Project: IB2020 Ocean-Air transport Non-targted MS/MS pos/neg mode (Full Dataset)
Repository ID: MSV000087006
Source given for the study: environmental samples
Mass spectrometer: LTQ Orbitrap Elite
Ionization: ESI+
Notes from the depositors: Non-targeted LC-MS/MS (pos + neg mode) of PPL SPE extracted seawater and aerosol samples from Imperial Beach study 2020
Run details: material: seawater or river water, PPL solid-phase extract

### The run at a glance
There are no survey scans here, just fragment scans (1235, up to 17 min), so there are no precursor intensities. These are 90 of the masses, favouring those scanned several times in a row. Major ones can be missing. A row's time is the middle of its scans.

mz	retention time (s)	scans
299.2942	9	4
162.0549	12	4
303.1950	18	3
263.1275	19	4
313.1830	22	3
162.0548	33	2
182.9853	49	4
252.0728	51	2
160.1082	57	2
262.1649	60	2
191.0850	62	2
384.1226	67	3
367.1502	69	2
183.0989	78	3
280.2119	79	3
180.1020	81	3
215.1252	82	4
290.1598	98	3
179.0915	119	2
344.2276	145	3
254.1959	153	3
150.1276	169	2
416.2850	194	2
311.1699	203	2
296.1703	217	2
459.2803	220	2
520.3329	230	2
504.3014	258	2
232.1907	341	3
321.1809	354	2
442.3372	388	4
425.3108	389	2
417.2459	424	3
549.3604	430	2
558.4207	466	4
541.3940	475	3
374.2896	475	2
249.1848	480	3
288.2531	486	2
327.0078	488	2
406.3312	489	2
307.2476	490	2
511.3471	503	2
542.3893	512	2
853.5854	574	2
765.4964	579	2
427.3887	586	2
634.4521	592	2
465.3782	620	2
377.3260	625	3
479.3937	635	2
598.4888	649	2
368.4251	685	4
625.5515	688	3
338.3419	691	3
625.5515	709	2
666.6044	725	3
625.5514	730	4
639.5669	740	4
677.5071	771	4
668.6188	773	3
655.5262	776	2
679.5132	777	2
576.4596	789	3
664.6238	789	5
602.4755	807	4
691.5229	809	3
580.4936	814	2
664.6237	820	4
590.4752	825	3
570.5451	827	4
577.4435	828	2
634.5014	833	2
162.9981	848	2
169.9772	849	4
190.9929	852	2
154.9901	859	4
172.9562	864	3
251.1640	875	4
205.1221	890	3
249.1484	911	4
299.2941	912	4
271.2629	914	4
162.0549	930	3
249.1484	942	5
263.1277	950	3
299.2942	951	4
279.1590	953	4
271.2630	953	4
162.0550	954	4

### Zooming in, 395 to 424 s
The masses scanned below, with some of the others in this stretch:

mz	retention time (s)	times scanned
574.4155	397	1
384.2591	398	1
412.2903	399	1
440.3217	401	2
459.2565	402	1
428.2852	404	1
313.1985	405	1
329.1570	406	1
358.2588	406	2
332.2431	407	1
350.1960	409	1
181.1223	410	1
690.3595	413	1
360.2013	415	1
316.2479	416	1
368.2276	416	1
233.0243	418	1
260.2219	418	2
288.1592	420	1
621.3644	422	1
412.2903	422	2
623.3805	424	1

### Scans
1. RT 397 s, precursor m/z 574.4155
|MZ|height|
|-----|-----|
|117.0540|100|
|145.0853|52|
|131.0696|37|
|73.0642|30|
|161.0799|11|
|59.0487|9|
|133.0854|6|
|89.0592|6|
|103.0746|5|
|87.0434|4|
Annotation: Ion C27H60NO11+, likely [M+NH4]+ of C27H56O11; structure open.
Peak assignments:
- 59.0487 = C3H7O+
- 73.0642 = C4H9O+
- 89.0592 = C4H9O2+
- 103.0746 = C5H11O2+
- 117.0540 = C5H9O3+
- 131.0696 = C6H11O3+
- 133.0854 = C6H13O3+
- 145.0853 = C7H13O3+
- 161.0799 = C7H13O4+

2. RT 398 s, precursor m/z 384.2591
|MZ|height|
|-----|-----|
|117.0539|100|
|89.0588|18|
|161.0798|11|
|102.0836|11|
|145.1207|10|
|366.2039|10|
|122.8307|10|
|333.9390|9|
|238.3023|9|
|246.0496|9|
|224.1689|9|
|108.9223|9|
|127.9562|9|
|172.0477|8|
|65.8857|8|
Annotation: Tentative formulas, best first: C17H38NO8+, score 0.26. Low-mass fragments fit 161.0798 C7H13O4+, 117.0539 C5H9O3+, 89.0588 C4H9O2+. Possible markers: 89.0588 (polyethylene glycol unit).

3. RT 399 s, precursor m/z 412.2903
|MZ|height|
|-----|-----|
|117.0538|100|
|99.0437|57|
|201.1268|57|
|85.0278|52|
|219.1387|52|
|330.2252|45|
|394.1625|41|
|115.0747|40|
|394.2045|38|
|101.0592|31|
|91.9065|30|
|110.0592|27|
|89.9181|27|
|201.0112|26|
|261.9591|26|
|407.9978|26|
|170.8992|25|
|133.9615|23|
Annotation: The ion is C19H42NO8+. Likely class: Fatty Acyls. A better scan would help confirm this.
Peak assignments:
- 85.0278 = C4H5O2+
- 99.0437 = C5H7O2+
- 101.0592 = C5H9O2+
- 115.0747 = C6H11O2+
- 117.0538 = C5H9O3+
- 201.1268 = C14H17O+
- 330.2252 = C17H32NO5+

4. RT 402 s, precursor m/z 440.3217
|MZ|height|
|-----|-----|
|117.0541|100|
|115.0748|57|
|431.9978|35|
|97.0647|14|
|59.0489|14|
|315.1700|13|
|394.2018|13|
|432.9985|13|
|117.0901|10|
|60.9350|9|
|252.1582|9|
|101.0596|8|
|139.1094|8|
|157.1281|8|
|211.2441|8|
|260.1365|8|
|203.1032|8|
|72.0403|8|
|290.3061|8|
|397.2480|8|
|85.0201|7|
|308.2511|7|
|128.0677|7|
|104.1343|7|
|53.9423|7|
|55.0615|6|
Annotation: Ion C21H46NO8+, likely [M+NH4]+ of C21H42O8; structure open. Likely class: Organooxygen compounds. A better scan would help confirm this.
Structure candidates for C21H42O8 [M+NH4]+, most likely first:
- CC(O)COC(C)COC(C)COC(C)COC(C)COC(C)COCC1CO1 (in silico) (0.11)
- something else (0.89)
Peak assignments:
- 59.0489 = C3H7O+
- 97.0647 = C6H9O+
- 101.0596 = C5H9O2+
- 115.0748 = C6H11O2+
- 117.0541 = C5H9O3+
- 117.0901 = C6H13O2+

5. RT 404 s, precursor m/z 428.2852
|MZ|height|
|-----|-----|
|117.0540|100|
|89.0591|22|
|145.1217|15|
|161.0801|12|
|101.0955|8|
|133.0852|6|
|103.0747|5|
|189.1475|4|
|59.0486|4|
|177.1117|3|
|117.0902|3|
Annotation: Tentatively CCCCOCCOCCOCCOCCOCCOCCOCC(=O)OC (C19H38O9, [M+NH4]+).
Structure candidates for C19H38O9 [M+NH4]+, most likely first:
- CCCCOCCOCCOCCOCCOCCOCCOCC(=O)OC (0.52)
- CCCCOCCOCCOCCOCCOCCOCCOCCC(=O)O (0.10)
- something else (0.38)
Peak assignments:
- 89.0591 = C4H9O2+
- 101.0955 = C6H13O+
- 103.0747 = C5H11O2+
- 117.0540 = C5H9O3+
- 133.0852 = C6H13O3+
- 145.1217 = C8H17O2+
- 161.0801 = C7H13O4+
- 189.1475 = C10H21O3+

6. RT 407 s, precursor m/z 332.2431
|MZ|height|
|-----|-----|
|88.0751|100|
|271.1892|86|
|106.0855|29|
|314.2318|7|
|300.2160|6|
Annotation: Ion C17H34NO5+, likely [M+H]+ of C17H33NO5; structure open.
Structure candidates for C17H33NO5 [M+H]+, most likely first:
- O=C(O)CCCCCCCCCCCC(=O)OCCNCCO (in silico) (0.21)
- something else (0.79)
Peak assignments:
- 88.0751 = C4H10NO+
- 106.0855 = C4H12NO2+
- 271.1892 = C15H27O4+ (loss of C2H7NO)
- 300.2160 = C16H30NO4+ (loss of CH4O)
- 314.2318 = C17H32NO4+ (loss of H2O)

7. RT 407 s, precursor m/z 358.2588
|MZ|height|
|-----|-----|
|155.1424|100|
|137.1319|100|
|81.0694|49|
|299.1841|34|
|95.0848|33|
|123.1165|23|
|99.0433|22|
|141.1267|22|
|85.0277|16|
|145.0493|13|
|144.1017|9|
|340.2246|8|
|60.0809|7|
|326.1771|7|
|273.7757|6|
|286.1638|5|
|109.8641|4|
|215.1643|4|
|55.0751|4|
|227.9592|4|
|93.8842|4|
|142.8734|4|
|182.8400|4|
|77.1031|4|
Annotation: Tentative formulas, best first: C19H36NO5+, score 0.84. If right, neutral C19H35NO5, [M+H]+. If C19H36NO5+: peaks explained: 299.1841 C16H27O5+, 286.1638 C14H24NO5+, 155.1424 C10H19O+, 145.0493 C6H9O4+, 144.1017 C7H14NO2+, 141.1267 C9H17O+, 137.1319 C10H17+, 123.1165 C9H15+, 99.0433 C5H7O2+, 95.0848 C7H11+, 85.0277 C4H5O2+, 81.0694 C6H9+, 60.0809 C3H10N+. Losses from the precursor: C3H9N to 299.1841.

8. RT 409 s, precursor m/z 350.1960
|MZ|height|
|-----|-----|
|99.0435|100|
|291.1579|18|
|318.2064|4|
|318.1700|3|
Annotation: Best ion formula, uncertain: C19H28NO5+.
Peak assignments:
- 99.0435 = C5H7O2+
- 291.1579 = C17H23O4+ (loss of C2H5NO)

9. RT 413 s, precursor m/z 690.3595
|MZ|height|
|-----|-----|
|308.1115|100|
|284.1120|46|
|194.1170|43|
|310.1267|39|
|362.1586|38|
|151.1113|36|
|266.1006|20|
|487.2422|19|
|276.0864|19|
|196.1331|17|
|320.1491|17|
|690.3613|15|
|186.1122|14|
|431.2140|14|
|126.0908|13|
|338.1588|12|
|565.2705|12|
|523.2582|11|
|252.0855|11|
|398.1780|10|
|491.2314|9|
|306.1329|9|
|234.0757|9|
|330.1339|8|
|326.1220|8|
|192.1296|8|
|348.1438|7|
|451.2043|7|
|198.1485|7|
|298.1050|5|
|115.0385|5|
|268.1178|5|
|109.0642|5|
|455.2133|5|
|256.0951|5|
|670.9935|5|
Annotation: Low-mass fragments fit 151.1113 C10H15O+, 126.0908 C7H12NO+, 115.0385 C5H7O3+, 109.0642 C7H9O+.

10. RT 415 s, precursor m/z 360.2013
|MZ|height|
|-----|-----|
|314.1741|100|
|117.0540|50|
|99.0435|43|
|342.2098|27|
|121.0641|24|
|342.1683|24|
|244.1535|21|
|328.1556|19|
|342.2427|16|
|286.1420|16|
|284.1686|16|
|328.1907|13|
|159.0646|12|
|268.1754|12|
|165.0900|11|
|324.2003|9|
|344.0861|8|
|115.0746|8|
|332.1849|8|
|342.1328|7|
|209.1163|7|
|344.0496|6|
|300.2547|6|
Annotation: Low-mass fragments fit 159.0646 C7H11O4+, 121.0641 C8H9O+, 117.0540 C5H9O3+, 115.0746 C6H11O2+, 99.0435 C5H7O2+.

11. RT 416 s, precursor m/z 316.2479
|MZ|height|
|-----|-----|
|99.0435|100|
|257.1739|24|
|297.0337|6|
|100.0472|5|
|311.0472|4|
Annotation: The ion is C17H34NO4+.
Peak assignments:
- 99.0435 = C5H7O2+
- 257.1739 = C14H25O4+ (loss of C3H9N)

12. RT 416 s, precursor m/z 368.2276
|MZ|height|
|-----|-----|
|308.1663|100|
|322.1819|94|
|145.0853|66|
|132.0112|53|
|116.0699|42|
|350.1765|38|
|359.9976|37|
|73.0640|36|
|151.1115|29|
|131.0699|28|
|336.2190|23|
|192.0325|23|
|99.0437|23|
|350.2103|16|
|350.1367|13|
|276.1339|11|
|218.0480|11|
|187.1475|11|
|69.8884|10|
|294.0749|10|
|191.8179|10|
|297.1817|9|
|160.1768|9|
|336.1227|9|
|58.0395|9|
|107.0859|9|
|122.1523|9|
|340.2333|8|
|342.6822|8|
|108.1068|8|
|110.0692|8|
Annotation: Low-mass fragments fit 145.0853 C7H13O3+, 131.0699 C6H11O3+, 116.0699 C5H10NO2+, 99.0437 C5H7O2+, 73.0640 C4H9O+.

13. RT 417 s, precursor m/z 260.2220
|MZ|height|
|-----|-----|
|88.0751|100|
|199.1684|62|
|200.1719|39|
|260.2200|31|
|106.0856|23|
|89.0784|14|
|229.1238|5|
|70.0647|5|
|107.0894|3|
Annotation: Best ion formula, uncertain: C14H30NO3+. This spectrum alone may not be enough to confirm it.
Structure candidates for C14H29NO3 [M+H]+, most likely first:
- N,N-bis(2-hydroxyethyl)decanamide, CCCCCCCCCC(=O)N(CCO)CCO (0.22)
- something else (0.78)
Peak assignments:
- 70.0647 = C4H8N+
- 88.0751 = C4H10NO+
- 106.0856 = C4H12NO2+
- 199.1684 = C12H23O2+ (loss of C2H7NO)
- 260.2200 = C14H30NO3+ (precursor)

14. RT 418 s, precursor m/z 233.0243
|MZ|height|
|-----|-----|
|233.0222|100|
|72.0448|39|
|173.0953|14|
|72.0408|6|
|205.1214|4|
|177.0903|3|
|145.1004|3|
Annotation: Diuron, CN(C)C(=O)Nc1ccc(Cl)c(Cl)c1 or a close isomer (C9H10Cl2N2O, [M+H]+).
Peak assignments:
- 72.0448 = C3H6NO+
- 233.0222 = C9H11Cl2N2O+ (precursor)

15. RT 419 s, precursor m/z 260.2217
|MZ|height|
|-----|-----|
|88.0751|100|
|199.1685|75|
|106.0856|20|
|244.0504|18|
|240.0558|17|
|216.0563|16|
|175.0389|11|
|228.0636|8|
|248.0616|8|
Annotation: Ion C14H30NO3+, likely [M+H]+ of C14H29NO3; structure open.
Peak assignments:
- 88.0751 = C4H10NO+
- 106.0856 = C4H12NO2+
- 199.1685 = C12H23O2+ (loss of C2H7NO)

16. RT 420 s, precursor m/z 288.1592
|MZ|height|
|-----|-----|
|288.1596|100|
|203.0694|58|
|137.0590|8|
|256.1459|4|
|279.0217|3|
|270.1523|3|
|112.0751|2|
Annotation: Tentative formulas, best first: C17H22NO3+, score 0.93. If right, neutral C17H21NO3, [M+H]+. If C17H22NO3+: peaks explained: 203.0694 C12H11O3+, 137.0590 C8H9O2+.

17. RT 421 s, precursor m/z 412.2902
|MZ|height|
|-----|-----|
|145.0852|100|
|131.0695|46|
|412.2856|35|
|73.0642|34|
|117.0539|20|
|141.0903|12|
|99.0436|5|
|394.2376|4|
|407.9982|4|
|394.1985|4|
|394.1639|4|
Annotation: Ion C19H42NO8+, likely [M+NH4]+ of C19H38O8; structure open. A better scan would help confirm this.
Peak assignments:
- 73.0642 = C4H9O+
- 99.0436 = C5H7O2+
- 117.0539 = C5H9O3+
- 131.0695 = C6H11O3+
- 141.0903 = C8H13O2+
- 145.0852 = C7H13O3+
- 412.2856 = C19H42NO8+ (precursor)

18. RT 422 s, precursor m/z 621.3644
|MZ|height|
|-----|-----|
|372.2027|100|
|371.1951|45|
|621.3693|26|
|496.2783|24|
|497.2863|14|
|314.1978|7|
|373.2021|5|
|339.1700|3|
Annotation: Ion C35H49N4O6+, likely [M+H]+ of C35H48N4O6; structure open.
Structure candidates for C35H48N4O6 [M+H]+, most likely first:
- CCC1=C(C)C(Cc2[nH]c(C=C3N=C(CC4NC(=O)C(C)C4CC)C(C)=C3CCC(=O)OC)c(CCC(=O)OC)c2C)NC1=O (in silico) (0.18)
- something else (0.82)
Peak assignments:
- 371.1951 = C21H27N2O4+
- 372.2027 = C21H28N2O4+•
- 496.2783 = C28H38N3O5+
- 497.2863 = C30H41O6+

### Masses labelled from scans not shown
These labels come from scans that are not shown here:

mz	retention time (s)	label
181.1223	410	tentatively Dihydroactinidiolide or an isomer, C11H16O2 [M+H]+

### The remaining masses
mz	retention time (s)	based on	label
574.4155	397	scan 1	probably C27H56O11 [M+NH4]+
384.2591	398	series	probably a PEG-type polymer or detergent, in a series with steps of C2H4O
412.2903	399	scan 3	probably C19H42NO8+
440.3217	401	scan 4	probably C21H42O8 [M+NH4]+
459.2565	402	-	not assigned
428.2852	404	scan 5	tentatively CCCCOCCOCCOCCOCCOCCOCCOCC(=O)OC, C19H38O9 [M+NH4]+, usually a lab contaminant
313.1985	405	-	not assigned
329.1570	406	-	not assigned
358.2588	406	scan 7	not assigned
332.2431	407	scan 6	probably C17H33NO5 [M+H]+
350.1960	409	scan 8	tentatively C19H28NO5+
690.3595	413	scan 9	not assigned
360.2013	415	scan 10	not assigned
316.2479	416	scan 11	C17H34NO4+
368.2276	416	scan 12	not assigned
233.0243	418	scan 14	Diuron or an isomer, C9H10Cl2N2O [M+H]+
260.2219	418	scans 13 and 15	probably C14H29NO3 [M+H]+
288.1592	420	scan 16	not assigned
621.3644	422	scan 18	probably C35H48N4O6 [M+H]+
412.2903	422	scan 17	probably C19H38O8 [M+NH4]+
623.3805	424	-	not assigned